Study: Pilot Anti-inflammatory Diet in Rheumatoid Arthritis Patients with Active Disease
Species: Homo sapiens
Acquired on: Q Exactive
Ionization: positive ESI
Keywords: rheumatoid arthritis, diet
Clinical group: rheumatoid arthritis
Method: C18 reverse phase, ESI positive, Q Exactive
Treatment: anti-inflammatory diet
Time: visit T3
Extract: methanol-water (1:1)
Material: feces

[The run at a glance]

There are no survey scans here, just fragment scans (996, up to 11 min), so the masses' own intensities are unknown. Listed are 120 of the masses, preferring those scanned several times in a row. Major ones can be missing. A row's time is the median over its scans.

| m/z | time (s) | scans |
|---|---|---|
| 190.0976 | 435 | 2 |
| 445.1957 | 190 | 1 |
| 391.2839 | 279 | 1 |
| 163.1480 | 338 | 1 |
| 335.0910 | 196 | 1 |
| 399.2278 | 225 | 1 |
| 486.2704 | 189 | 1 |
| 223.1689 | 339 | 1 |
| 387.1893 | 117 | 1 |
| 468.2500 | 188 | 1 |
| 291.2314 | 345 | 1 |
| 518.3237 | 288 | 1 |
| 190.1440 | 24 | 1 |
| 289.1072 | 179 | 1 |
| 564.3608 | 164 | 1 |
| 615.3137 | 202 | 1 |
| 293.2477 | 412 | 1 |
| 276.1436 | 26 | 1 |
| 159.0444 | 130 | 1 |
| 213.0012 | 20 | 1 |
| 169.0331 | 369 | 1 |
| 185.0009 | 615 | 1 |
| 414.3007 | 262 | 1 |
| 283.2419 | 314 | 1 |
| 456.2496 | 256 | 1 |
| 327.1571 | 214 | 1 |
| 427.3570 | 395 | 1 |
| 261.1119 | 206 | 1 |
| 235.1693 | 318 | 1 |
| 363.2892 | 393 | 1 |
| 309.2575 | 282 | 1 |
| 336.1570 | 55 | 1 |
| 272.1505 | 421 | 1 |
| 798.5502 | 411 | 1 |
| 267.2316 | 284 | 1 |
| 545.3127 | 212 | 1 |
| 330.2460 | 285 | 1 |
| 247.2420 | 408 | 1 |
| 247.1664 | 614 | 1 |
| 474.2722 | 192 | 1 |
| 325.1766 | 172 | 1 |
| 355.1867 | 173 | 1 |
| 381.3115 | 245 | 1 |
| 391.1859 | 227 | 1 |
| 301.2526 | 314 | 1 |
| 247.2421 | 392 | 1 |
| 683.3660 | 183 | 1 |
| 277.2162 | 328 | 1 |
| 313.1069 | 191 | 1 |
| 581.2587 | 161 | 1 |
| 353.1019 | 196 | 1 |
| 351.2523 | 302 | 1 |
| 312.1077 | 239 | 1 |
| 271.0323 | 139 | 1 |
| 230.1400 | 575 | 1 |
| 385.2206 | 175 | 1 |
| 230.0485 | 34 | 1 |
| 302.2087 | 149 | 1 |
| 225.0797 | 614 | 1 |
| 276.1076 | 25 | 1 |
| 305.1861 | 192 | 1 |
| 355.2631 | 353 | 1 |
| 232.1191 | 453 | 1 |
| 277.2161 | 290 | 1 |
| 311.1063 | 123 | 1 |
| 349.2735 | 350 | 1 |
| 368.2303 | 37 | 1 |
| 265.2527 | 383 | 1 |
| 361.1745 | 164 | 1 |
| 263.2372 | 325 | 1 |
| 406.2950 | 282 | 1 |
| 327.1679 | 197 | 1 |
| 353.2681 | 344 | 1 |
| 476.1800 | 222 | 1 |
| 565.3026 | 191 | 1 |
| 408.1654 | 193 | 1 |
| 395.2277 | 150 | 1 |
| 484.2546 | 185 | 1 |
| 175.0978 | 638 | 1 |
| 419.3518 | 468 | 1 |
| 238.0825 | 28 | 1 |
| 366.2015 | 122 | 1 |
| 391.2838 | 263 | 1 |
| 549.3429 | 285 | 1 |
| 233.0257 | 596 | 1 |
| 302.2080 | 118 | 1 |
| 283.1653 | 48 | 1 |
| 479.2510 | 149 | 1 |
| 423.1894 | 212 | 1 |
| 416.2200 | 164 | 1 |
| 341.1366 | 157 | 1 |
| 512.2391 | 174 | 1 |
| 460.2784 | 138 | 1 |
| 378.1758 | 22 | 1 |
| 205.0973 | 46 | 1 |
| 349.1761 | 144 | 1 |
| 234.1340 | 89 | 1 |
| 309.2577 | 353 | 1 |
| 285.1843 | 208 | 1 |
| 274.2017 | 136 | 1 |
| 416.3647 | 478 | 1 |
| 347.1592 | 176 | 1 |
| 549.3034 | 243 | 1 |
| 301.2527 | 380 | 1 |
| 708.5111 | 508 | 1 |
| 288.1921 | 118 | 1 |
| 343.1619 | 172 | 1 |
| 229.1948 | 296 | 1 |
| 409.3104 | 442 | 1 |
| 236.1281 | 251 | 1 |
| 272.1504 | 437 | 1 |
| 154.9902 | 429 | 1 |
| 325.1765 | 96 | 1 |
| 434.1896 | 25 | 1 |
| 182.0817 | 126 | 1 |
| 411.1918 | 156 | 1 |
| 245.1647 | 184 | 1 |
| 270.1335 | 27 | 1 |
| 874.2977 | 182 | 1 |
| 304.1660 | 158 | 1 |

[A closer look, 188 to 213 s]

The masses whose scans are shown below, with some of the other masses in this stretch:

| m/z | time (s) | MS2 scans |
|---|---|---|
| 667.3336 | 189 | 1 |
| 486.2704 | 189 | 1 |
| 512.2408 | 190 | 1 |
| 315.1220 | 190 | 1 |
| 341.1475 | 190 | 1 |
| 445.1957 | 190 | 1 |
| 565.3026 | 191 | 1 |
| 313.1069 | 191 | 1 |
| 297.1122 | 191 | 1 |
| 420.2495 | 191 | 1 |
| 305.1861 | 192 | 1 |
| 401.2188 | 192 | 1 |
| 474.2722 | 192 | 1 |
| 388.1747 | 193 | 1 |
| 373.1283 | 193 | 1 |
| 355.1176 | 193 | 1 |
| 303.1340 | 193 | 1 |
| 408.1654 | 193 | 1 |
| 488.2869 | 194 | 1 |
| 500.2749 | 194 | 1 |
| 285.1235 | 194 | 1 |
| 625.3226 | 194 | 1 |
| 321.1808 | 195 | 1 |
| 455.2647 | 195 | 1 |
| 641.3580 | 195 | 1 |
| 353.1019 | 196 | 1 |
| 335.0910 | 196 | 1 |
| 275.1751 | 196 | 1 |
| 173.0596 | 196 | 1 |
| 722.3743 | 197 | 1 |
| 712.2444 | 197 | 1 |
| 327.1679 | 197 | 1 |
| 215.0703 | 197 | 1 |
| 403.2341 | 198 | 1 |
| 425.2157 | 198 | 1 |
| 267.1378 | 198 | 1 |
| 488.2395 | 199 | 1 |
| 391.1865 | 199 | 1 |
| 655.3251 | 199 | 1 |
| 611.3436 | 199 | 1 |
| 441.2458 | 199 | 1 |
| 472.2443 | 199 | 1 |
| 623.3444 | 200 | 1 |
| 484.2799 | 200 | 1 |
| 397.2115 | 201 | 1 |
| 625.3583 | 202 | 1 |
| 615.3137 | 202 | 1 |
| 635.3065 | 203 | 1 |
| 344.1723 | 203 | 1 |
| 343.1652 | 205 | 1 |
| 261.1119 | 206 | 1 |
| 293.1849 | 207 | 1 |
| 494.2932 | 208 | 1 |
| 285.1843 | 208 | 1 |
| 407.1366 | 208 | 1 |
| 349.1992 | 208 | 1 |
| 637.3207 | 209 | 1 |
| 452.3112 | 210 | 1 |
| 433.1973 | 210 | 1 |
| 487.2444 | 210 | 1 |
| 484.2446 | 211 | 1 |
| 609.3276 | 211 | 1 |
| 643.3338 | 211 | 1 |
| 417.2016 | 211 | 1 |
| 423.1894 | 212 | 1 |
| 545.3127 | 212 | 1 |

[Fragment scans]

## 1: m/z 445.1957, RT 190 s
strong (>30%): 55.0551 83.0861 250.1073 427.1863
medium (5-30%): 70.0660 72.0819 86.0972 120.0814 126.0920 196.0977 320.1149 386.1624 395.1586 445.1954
Neutral losses: H2O to 427.1863. Fragments with one fitting formula: 126.0920 C7H12NO+, 120.0814 C8H10N+, 86.0972 C5H12N+, 83.0861 C6H11+, 70.0660 C4H8N+, 55.0551 C4H7+. Formula candidates: C21H30N2NaO7+, score 0.21.

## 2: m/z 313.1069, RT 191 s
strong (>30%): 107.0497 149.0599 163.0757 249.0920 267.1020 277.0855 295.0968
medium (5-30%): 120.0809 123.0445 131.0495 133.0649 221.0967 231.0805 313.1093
Ion formula C18H17O5+; adduct and structure open.
Peaks:
  107.0497 = C7H7O+
  123.0445 = C7H7O2+ loss of C11H10O3
  131.0495 = C9H7O+ loss of C9H10O4
  133.0649 = C9H9O+ loss of C9H8O4
  149.0599 = C9H9O2+ loss of C9H8O3
  163.0757 = C10H11O2+ loss of C8H6O3
  221.0967 = C16H13O+ loss of C2H4O4
  231.0805 = C17H11O+
  249.0920 = C17H13O2+ loss of CH2O2 + H2O
  267.1020 = C17H15O3+ loss of CH2O2
  277.0855 = C18H13O3+ loss of 2 H2O
  295.0968 = C18H15O4+ loss of H2O
  313.1093 = precursor

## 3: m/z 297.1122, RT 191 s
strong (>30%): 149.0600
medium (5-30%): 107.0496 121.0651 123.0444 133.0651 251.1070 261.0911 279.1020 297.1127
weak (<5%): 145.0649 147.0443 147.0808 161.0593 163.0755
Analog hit: Enterolactone | O=C1OCC(Cc2cccc(O)c2)C1Cc1cccc(O)c1 | [M+H-H2O]+ | delta +15.9949 | +O. Ion formula C18H17O4+. The formula is firmer than the structure.
Peaks:
  107.0496 = C7H7O+ loss of C11H10O3
  121.0651 = C8H9O+ loss of C10H8O3
  123.0444 = C7H7O2+ loss of C11H10O2
  133.0651 = C9H9O+ loss of C9H8O3
  145.0649 = C10H9O+ loss of C8H8O3
  147.0443 = C9H7O2+ loss of C9H10O2
  149.0600 = C9H9O2+ loss of C9H8O2
  161.0593 = C10H9O2+ loss of C8H8O2
  251.1070 = C17H15O2+ loss of CH2O2
  261.0911 = C18H13O2+ loss of 2 H2O
  279.1020 = C18H15O3+ loss of H2O
  297.1127 = precursor

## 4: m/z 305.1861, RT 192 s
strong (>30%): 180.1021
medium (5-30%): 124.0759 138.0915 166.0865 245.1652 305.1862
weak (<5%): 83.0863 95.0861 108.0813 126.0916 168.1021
Ion formula C17H25N2O3+; adduct and structure open.
Peaks:
  95.0861 = C7H11+
  108.0813 = C7H10N+ loss of C10H15NO3
  124.0759 = C7H10NO+ loss of C10H15NO2
  126.0916 = C7H12NO+ loss of C10H13NO2
  138.0915 = C8H12NO+ loss of C9H13NO2
  166.0865 = C9H12NO2+ loss of C8H13NO
  168.1021 = C9H14NO2+ loss of C8H11NO
  180.1021 = C10H14NO2+ loss of C7H11NO
  245.1652 = C15H21N2O+ loss of C2H4O2
  305.1862 = precursor

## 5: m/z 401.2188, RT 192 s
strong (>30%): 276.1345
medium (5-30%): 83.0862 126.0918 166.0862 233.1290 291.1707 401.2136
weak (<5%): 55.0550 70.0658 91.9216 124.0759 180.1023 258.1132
Fragments with one fitting formula: 126.0918 C7H12NO+, 83.0862 C6H11+. Formula candidates: C21H29N4O4+, score 0.27.

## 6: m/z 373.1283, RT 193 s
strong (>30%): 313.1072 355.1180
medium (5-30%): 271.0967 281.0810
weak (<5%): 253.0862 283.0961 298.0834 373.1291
Ion formula C20H21O7+; adduct and structure open.
Peaks:
  253.0862 = C16H13O3+ loss of C4H8O4
  271.0967 = C16H15O4+ loss of C4H6O3
  281.0810 = C17H13O4+ loss of C3H8O3
  313.1072 = C18H17O5+ loss of C2H4O2
  355.1180 = C20H19O6+ loss of H2O
  373.1291 = precursor

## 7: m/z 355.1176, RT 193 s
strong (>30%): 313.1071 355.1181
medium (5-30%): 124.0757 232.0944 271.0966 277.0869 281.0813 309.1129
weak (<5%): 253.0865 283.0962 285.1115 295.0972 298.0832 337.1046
Ion formula C20H19O6+; adduct and structure open.
Peaks:
  253.0865 = C16H13O3+ loss of C4H6O3
  271.0966 = C16H15O4+ loss of C4H4O2
  277.0869 = C18H13O3+ loss of C2H6O3
  281.0813 = C17H13O4+ loss of C3H6O2
  285.1115 = C17H17O4+ loss of C3H2O2
  295.0972 = C18H15O4+ loss of C2H4O2
  309.1129 = C19H17O4+ loss of CH2O2
  313.1071 = C18H17O5+ loss of C2H2O
  355.1181 = precursor

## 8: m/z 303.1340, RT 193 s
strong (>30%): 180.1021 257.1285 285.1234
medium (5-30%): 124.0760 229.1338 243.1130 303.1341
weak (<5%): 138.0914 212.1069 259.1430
C16H19N2O4+; most likely C16H18N2O4 as [M+H]+. No structure assigned.
Possible structures for C16H18N2O4 [M+H]+ (probability):
  C=CC1=C(C)C(=CC2=C(C)C(CCC(=O)O)C(=O)N2)NC1=O (17%)
  none of these (83%)
Peaks:
  124.0760 = C7H10NO+ loss of C9H9NO3
  138.0914 = C8H12NO+ loss of C8H7NO3
  180.1021 = C10H14NO2+ loss of C6H5NO2
  229.1338 = C14H17N2O+ loss of C2H2O3
  243.1130 = C14H15N2O2+ loss of C2H4O2
  257.1285 = C15H17N2O2+ loss of CH2O2
  285.1234 = C16H17N2O3+ loss of H2O
  303.1341 = precursor

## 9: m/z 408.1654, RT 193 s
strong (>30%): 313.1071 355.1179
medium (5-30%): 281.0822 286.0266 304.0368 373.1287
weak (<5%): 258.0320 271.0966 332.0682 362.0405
C20H26NO8+; most likely C20H22O8 as [M+NH4]+. No structure assigned.
Possible structures for C20H22O8 [M+NH4]+ (probability):
  COc1cc(CCC(=O)O)cc(-c2cc(CCC(=O)O)cc(OC)c2O)c1O (34%)
  COc1ccc(-c2c(C(=O)O)cc(OC)c(OC)c2OC)c(CCC(=O)O)c1 (5%)
  none of these (61%)
Peaks:
  271.0966 = C16H15O4+ loss of C4H11NO4
  281.0822 = C17H13O4+
  313.1071 = C18H17O5+
  355.1179 = C20H19O6+ loss of 2 H2O + NH3
  373.1287 = C20H21O7+ loss of H2O + NH3

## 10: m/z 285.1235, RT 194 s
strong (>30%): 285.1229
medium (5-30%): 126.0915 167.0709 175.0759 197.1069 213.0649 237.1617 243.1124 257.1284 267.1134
Ion formula C16H17N2O3+; adduct and structure open.
Peaks:
  126.0915 = C7H12NO+ loss of C9H5NO2
  167.0709 = C9H11O3+ loss of C7H6N2
  175.0759 = C11H11O2+ loss of C5H6N2O
  197.1069 = C13H13N2+ loss of C3H4O3
  243.1124 = C14H15N2O2+ loss of C2H2O
  257.1284 = C15H17N2O2+ loss of CO
  267.1134 = C16H15N2O2+ loss of H2O
  285.1229 = precursor

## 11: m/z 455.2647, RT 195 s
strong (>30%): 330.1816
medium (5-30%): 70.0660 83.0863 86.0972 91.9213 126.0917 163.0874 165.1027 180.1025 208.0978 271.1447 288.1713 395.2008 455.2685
Ion formula C25H35N4O4+; adduct and structure open.
Peaks:
  70.0660 = C4H8N+
  83.0863 = C6H11+
  86.0972 = C5H12N+
  126.0917 = C7H12NO+
  163.0874 = C9H11N2O+
  165.1027 = C9H13N2O+
  180.1025 = C10H14NO2+
  208.0978 = C11H14NO3+
  271.1447 = C16H19N2O2+ loss of C9H16N2O2
  288.1713 = C16H22N3O2+ loss of C9H13NO2
  330.1816 = C18H24N3O3+ loss of C7H11NO
  455.2685 = precursor

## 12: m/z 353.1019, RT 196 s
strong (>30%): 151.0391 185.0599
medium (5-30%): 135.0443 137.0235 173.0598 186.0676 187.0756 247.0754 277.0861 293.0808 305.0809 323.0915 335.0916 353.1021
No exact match. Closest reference: Sesamin, c1cc2c(cc1C1OCC3C(c4ccc5c(c4)OCO5)OCC13)OCO2 ([M+H-H2O]+ 337.1071), shifted by +15.9949 (+O). Ion formula C20H17O6+. Most simply an extra oxygen (hydroxylated or oxidized form), position undetermined. The scaffold is a hypothesis.
Peaks:
  135.0443 = C8H7O2+
  151.0391 = C8H7O3+
  173.0598 = C11H9O2+ loss of C9H8O4
  185.0599 = C12H9O2+ loss of C8H8O4
  187.0756 = C12H11O2+ loss of C8H6O4
  247.0754 = C17H11O2+ loss of C3H6O4
  277.0861 = C18H13O3+ loss of C2H4O3
  293.0808 = C18H13O4+ loss of C2H4O2
  305.0809 = C19H13O4+ loss of CH4O2
  323.0915 = C19H15O5+ loss of CH2O
  335.0916 = C20H15O5+ loss of H2O
  353.1021 = precursor

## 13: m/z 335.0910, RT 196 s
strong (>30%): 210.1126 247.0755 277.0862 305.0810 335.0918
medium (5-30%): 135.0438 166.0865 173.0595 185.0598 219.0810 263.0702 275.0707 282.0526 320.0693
Ion formula C20H15O5+; adduct and structure open.
Possible structures (probability):
  4-Hydroxysesamin, OC1OC(c2ccc3c(c2)OCO3)C2COC(c3ccc4c(c3)OCO4)C12 as [M+H-2H2O]+ (18%)
  c1cc2c(cc1C1OCC3=C1COC3c1ccc3c(c1)OCO3)OCO2 as [M+H-H2O]+ (6%)
  OC1OCC(=Cc2ccc3c(c2)OCO3)C1=Cc1ccc2c(c1)OCO2 as [M+H-H2O]+ (in silico) (4%)
  none of these (72%)
Peaks:
  135.0438 = C8H7O2+
  173.0595 = C11H9O2+ loss of C9H6O3
  185.0598 = C12H9O2+ loss of C8H6O3
  219.0810 = C16H11O+ loss of C4H4O4
  247.0755 = C17H11O2+ loss of C3H4O3
  263.0702 = C17H11O3+ loss of C3H4O2
  275.0707 = C18H11O3+ loss of C2H4O2
  277.0862 = C18H13O3+ loss of C2H2O2
  282.0526 = C16H10O5+•
  305.0810 = C19H13O4+ loss of CH2O
  335.0918 = precursor

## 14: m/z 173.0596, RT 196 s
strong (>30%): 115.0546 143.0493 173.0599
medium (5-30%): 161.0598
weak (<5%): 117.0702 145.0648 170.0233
Ion formula C11H9O2+; adduct and structure open.
Peaks:
  115.0546 = C9H7+ loss of C2H2O2
  117.0702 = C9H9+ loss of C2O2
  143.0493 = C10H7O+ loss of CH2O
  173.0599 = precursor

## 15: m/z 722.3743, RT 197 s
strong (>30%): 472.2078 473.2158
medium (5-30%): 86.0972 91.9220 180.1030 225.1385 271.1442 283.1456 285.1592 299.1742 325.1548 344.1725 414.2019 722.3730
Fragments with one fitting formula: 86.0972 C5H12N+.

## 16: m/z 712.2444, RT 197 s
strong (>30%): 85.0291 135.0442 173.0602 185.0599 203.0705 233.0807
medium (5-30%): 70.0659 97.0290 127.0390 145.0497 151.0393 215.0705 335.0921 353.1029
C32H42NO17+; most likely C32H38O17 as [M+NH4]+. No structure assigned.
Possible structures for C32H38O17 [M+NH4]+ (probability):
  Sesaminol glucosyl-(1->2)-glucoside, OCC1OC(OC2C(Oc3cc4c(cc3C3OCC5C(c6ccc7c(c6)OCO7)OCC35)OCO4)OC(CO)C(O)C2O)C(O)C(O)C1O (15%)
  OCC1OC(OC2C(CO)OC(Oc3cc4c(cc3C3OCC5C(c6ccc7c(c6)OCO7)OCC35)OCO4)C(O)C2O)C(O)C(O)C1O (14%)
  OCC1OC(OC2C(O)C(CO)OC(Oc3cc4c(cc3C3OCC5C(c6ccc7c(c6)OCO7)OCC35)OCO4)C2O)C(O)C(O)C1O (11%)
  Neocuscutoside C, OCC1OC(OCC2OC(Oc3cc4c(cc3C3OCC5C(c6ccc7c(c6)OCO7)OCC35)OCO4)C(O)C(O)C2O)C(O)C(O)C1O (5%)
  none of these (55%)
Peaks:
  85.0291 = C4H5O2+
  97.0290 = C5H5O2+
  127.0390 = C6H7O3+
  135.0442 = C8H7O2+
  145.0497 = C6H9O4+
  151.0393 = C8H7O3+
  173.0602 = C11H9O2+
  185.0599 = C12H9O2+
  203.0705 = C12H11O3+
  215.0705 = C13H11O3+
  233.0807 = C13H13O4+
  335.0921 = C20H15O5+
  353.1029 = C20H17O6+

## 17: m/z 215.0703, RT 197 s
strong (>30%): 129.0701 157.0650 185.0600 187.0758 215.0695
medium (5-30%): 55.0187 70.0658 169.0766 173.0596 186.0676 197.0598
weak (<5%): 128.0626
Precursor ion composition C13H11O3+; no structure assigned.
Peaks:
  55.0187 = C3H3O+ loss of C10H8O2
  129.0701 = C10H9+ loss of C3H2O3
  157.0650 = C11H9O+ loss of C2H2O2
  173.0596 = C11H9O2+ loss of C2H2O
  185.0600 = C12H9O2+ loss of CH2O
  186.0676 = C12H10O2+•
  187.0758 = C12H11O2+ loss of CO
  197.0598 = C13H9O2+ loss of H2O
  215.0695 = precursor

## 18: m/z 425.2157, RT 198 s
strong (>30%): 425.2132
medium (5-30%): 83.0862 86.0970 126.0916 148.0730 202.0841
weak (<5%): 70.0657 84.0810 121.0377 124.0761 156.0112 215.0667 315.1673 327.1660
Fragments with one fitting formula: 126.0916 C7H12NO+, 124.0761 C7H10NO+, 86.0970 C5H12N+, 84.0810 C5H10N+, 83.0862 C6H11+, 70.0657 C4H8N+.

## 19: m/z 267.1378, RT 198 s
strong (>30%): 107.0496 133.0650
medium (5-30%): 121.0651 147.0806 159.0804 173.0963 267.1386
Ion formula C18H19O2+; adduct and structure open.
Peaks:
  107.0496 = C7H7O+ loss of C11H12O
  121.0651 = C8H9O+ loss of C10H10O
  133.0650 = C9H9O+ loss of C9H10O
  147.0806 = C10H11O+ loss of C8H8O
  159.0804 = C11H11O+ loss of C7H8O
  173.0963 = C12H13O+ loss of C6H6O
  267.1386 = precursor

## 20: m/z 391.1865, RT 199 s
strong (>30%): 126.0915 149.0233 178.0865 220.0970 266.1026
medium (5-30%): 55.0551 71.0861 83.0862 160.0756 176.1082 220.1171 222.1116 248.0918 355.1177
Best ion formula, uncertain: C20H27N2O6+.
Peaks:
  55.0551 = C4H7+
  71.0861 = C5H11+
  83.0862 = C6H11+
  126.0915 = C7H12NO+
  149.0233 = C8H5O3+
  160.0756 = C10H10NO+
  176.1082 = C11H14NO+
  178.0865 = C10H12NO2+
  220.0970 = C12H14NO3+ loss of C8H13NO3
  248.0918 = C13H14NO4+ loss of C7H13NO2
  266.1026 = C13H16NO5+ loss of C7H11NO

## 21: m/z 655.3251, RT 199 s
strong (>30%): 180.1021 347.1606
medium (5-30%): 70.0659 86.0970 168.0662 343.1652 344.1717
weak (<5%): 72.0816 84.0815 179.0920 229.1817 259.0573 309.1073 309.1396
Fragments with one fitting formula: 168.0662 C8H10NO3+, 86.0970 C5H12N+, 70.0659 C4H8N+.

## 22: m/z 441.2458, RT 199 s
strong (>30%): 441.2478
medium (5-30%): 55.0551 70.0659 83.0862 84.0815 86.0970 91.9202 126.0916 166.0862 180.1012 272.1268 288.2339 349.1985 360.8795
Fragments with one fitting formula: 126.0916 C7H12NO+, 86.0970 C5H12N+, 84.0815 C5H10N+, 83.0862 C6H11+, 70.0659 C4H8N+, 55.0551 C4H7+.

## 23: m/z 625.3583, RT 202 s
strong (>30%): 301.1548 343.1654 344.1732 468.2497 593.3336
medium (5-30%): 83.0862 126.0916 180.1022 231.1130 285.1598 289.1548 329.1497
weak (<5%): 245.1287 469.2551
C34H49N4O7+; most likely C34H48N4O7 as [M+H]+. No structure assigned.
Peaks:
  83.0862 = C6H11+
  126.0916 = C7H12NO+
  180.1022 = C10H14NO2+
  231.1130 = C13H15N2O2+
  245.1287 = C14H17N2O2+
  285.1598 = C17H21N2O2+
  289.1548 = C16H21N2O3+
  301.1548 = C17H21N2O3+
  329.1497 = C18H21N2O4+
  343.1654 = C19H23N2O4+
  344.1732 = C19H24N2O4+•
  468.2497 = C26H34N3O5+ loss of C8H15NO2
  593.3336 = C33H45N4O6+ loss of CH4O

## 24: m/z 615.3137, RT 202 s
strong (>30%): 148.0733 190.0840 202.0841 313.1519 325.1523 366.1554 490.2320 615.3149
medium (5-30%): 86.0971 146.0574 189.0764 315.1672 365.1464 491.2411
Tentatively Urobilinogen, CCC1=C(C)C(Cc2[nH]c(Cc3[nH]c(CC4NC(=O)C(C)=C4CC)c(C)c3CCC(=O)O)c(CCC(=O)O)c2C)NC1=O (C33H44N4O6, [M+Na]+).
Possible structures for C33H44N4O6 [M+Na]+ (probability):
  Urobilinogen, CCC1=C(C)C(Cc2[nH]c(Cc3[nH]c(CC4NC(=O)C(C)=C4CC)c(C)c3CCC(=O)O)c(CCC(=O)O)c2C)NC1=O (64%)
  CCC1=C(C)C(Cc2[nH]c(Cc3[nH]c(CC4NC(=O)C(CC)=C4C)c(C)c3CCC(=O)O)c(CCC(=O)O)c2C)NC1=O (4%)
  none of these (32%)
Peaks:
  86.0971 = C5H12N+
  146.0574 = C7H9NNaO+
  148.0733 = C7H11NNaO+
  189.0764 = C8H13O5+
  190.0840 = C9H13NNaO2+
  202.0841 = C10H13NNaO2+
  315.1672 = C13H23N4O5+
  490.2320 = C26H33N3NaO5+ loss of C7H11NO
  491.2411 = C28H36NaO6+ loss of C5H8N4
  615.3149 = precursor

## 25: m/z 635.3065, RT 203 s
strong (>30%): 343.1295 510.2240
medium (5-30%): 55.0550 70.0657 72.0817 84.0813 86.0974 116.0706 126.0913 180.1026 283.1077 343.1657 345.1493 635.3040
C34H43N4O8+; most likely C34H42N4O8 as [M+H]+. No structure assigned.
Peaks:
  55.0550 = C4H7+
  70.0657 = C4H8N+
  72.0817 = C4H10N+
  84.0813 = C5H10N+
  86.0974 = C5H12N+
  116.0706 = C5H10NO2+
  126.0913 = C7H12NO+
  180.1026 = C10H14NO2+
  283.1077 = C16H15N2O3+
  343.1295 = C18H19N2O5+
  343.1657 = C19H23N2O4+
  345.1493 = C23H21O3+
  510.2240 = C27H32N3O7+ loss of C7H11NO
  635.3040 = precursor

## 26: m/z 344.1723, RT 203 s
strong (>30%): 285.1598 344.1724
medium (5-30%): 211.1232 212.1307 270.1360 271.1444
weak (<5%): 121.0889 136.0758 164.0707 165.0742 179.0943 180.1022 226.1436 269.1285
Neutral losses: C5H8O4 to 212.1307.

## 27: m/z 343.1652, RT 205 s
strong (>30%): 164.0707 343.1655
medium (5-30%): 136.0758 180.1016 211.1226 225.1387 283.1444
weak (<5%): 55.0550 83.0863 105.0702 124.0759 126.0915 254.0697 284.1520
Best ion formula, uncertain: C19H23N2O4+. Another ion of the same compound would help confirm this.
Peaks:
  55.0550 = C4H7+
  83.0863 = C6H11+
  105.0702 = C8H9+
  124.0759 = C7H10NO+
  126.0915 = C7H12NO+
  136.0758 = C8H10NO+
  164.0707 = C9H10NO2+ loss of C10H13NO2
  180.1016 = C10H14NO2+ loss of C9H9NO2
  211.1226 = C14H15N2+ loss of C5H8O4
  225.1387 = C15H17N2+ loss of C4H6O4
  283.1444 = C17H19N2O2+ loss of C2H4O2
  343.1655 = precursor

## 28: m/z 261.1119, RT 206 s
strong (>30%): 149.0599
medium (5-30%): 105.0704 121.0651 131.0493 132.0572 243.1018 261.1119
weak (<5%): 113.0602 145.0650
Ion formula C15H17O4+; adduct and structure open.
Peaks:
  105.0704 = C8H9+ loss of C7H8O4
  121.0651 = C8H9O+ loss of C7H8O3
  131.0493 = C9H7O+ loss of C6H10O3
  132.0572 = C9H8O+•
  145.0650 = C10H9O+ loss of C5H8O3
  149.0599 = C9H9O2+ loss of C6H8O2
  243.1018 = C15H15O3+ loss of H2O
  261.1119 = precursor

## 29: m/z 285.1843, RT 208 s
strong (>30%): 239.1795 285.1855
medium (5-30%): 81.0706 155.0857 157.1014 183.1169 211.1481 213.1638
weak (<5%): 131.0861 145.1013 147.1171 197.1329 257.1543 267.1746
Ion formula C19H25O2+; adduct and structure open.
Peaks:
  81.0706 = C6H9+
  131.0861 = C10H11+ loss of C9H14O2
  145.1013 = C11H13+ loss of C8H12O2
  147.1171 = C11H15+ loss of C8H10O2
  155.0857 = C12H11+ loss of C7H14O2
  157.1014 = C12H13+ loss of C7H12O2
  183.1169 = C14H15+ loss of C5H10O2
  197.1329 = C15H17+ loss of C4H8O2
  211.1481 = C16H19+ loss of C3H6O2
  213.1638 = C16H21+ loss of C3H4O2
  239.1795 = C18H23+ loss of CH2O2
  257.1543 = C17H21O2+ loss of C2H4
  267.1746 = C19H23O+ loss of H2O
  285.1855 = precursor

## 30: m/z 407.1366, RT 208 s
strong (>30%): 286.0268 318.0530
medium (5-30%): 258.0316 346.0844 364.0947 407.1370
Putatively Amlodipine metabolite M9 (C20H23ClN2O5, [M+H]+): C(=O)(OCC)c1c(COCCN)nc(C)c(C(=O)OC)c1-c1ccccc1Cl.
Peaks:
  318.0530 = C16H13ClNO4+ loss of C4H11NO
  346.0844 = C18H17ClNO4+ from *Cc1nc(C)c(C(=O)OC)c(-c2ccccc2Cl)c1C(=O)OCC
  364.0947 = C18H19ClNO5+ loss of C2H5N
  407.1370 = precursor

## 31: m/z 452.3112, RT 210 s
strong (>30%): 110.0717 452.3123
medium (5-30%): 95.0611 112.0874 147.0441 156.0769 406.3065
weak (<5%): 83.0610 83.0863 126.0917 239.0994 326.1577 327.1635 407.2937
C24H42N3O5+; most likely C24H41N3O5 as [M+H]+. No structure assigned. Likely class: Carboxylic acids and derivatives.
Possible structures for C24H41N3O5 [M+H]+ (probability):
  O=C(O)CCCCCCCCCCCCCCCCC(=O)NC(Cc1cnc[nH]1)C(=O)O (in silico) (12%)
  O=C(CCCCCCCC1OC1CCCCCCCCO)NC(Cc1cnc[nH]1)C(=O)O (in silico) (4%)
  none of these (84%)
Peaks:
  83.0610 = C4H7N2+
  83.0863 = C6H11+
  95.0611 = C5H7N2+
  110.0717 = C5H8N3+
  112.0874 = C5H10N3+
  126.0917 = C7H12NO+
  147.0441 = C9H7O2+
  156.0769 = C6H10N3O2+
  406.3065 = C23H40N3O3+ loss of CH2O2
  452.3123 = precursor

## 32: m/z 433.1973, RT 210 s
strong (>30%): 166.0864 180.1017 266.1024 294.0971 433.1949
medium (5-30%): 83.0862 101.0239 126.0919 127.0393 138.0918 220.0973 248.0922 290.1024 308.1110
Ion formula C22H29N2O7+; adduct and structure open.
Peaks:
  83.0862 = C6H11+
  101.0239 = C4H5O3+
  126.0919 = C7H12NO+
  127.0393 = C6H7O3+
  138.0918 = C8H12NO+
  166.0864 = C9H12NO2+
  180.1017 = C10H14NO2+
  220.0973 = C12H14NO3+
  248.0922 = C13H14NO4+ loss of C9H15NO3
  266.1024 = C13H16NO5+ loss of C9H13NO2
  290.1024 = C15H16NO5+ loss of C7H13NO2
  294.0971 = C14H16NO6+ loss of C8H13NO
  433.1949 = precursor

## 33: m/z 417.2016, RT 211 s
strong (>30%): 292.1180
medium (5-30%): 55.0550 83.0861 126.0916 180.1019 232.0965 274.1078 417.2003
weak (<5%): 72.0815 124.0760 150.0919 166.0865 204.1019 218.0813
Fragments with one fitting formula: 126.0916 C7H12NO+, 83.0861 C6H11+, 55.0550 C4H7+. Formula candidates: C22H29N2O6+, score 0.49.

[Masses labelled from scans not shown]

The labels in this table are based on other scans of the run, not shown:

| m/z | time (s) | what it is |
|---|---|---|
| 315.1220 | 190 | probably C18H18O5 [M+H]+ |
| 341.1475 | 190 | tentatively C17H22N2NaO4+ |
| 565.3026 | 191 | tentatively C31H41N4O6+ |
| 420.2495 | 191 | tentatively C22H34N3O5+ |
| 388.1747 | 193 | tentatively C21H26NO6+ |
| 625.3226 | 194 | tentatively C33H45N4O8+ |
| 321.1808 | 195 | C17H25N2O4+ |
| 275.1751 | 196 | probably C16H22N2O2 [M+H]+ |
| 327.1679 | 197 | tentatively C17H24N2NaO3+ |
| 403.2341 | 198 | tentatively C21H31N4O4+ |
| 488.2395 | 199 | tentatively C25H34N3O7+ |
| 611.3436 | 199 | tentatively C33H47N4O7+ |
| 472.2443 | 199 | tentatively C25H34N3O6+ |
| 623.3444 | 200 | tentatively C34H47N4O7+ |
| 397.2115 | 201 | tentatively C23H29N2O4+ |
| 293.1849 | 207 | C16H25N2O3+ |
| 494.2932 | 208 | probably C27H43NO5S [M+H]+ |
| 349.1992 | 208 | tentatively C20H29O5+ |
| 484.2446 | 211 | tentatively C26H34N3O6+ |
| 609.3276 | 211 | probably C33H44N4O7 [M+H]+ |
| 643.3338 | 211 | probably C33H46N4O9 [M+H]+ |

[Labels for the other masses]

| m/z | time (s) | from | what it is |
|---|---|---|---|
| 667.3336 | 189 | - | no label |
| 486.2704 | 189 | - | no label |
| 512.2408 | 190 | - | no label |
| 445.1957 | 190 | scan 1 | no label |
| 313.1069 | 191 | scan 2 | C18H17O5+ |
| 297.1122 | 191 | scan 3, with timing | probably [M+H-H2O]+ of the molecule that gives 315.1220 (C18H18O5) |
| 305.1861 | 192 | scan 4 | C17H25N2O3+ |
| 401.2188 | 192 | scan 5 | no label |
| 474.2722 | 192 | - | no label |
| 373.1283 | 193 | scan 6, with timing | probably [M+H-H2O]+ of the molecule that gives 408.1654 (C20H22O8) |
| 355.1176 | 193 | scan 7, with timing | probably [M+H-2H2O]+ of the molecule that gives 408.1654 (C20H22O8) |
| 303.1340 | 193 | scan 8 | probably C16H18N2O4 [M+H]+ |
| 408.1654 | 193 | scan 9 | probably C20H22O8 [M+NH4]+ |
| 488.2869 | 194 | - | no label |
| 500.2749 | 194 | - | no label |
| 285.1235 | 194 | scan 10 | C16H17N2O3+ |
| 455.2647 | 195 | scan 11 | C25H35N4O4+ |
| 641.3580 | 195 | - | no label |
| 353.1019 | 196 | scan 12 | C20H17O6+ |
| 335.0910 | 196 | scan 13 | C20H15O5+ |
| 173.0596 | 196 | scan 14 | C11H9O2+ |
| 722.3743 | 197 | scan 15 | no label |
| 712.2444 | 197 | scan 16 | probably C32H38O17 [M+NH4]+ |
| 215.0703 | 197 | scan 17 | C13H11O3+ |
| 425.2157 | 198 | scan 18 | no label |
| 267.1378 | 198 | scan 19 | C18H19O2+ |
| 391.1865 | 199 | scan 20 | tentatively C20H27N2O6+ |
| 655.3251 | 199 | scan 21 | no label |
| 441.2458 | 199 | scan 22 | no label |
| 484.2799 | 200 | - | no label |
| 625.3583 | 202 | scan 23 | probably C34H48N4O7 [M+H]+ |
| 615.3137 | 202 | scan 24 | tentatively Urobilinogen, C33H44N4O6 [M+Na]+ |
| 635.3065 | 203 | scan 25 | probably C34H42N4O8 [M+H]+ |
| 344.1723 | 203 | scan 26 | no label |
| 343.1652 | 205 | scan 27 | tentatively C19H23N2O4+ |
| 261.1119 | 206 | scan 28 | C15H17O4+ |
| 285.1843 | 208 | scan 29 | C19H25O2+ |
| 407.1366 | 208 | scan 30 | putatively Amlodipine metabolite M9, C20H23ClN2O5 [M+H]+ |
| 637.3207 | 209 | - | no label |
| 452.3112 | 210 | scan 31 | probably C24H41N3O5 [M+H]+ |
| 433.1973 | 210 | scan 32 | C22H29N2O7+ |
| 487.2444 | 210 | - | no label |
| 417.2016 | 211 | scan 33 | no label |
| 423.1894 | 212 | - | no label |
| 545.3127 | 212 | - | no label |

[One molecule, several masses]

- At 190 s, 2 masses probably come from one molecule, C18H18O5: 315.1220 [M+H]+ and 297.1122 [M+H-H2O]+.
- At 193 s, 3 masses probably come from one molecule, C20H22O8: 408.1654 [M+NH4]+, 373.1283 [M+H-H2O]+ and 355.1176 [M+H-2H2O]+.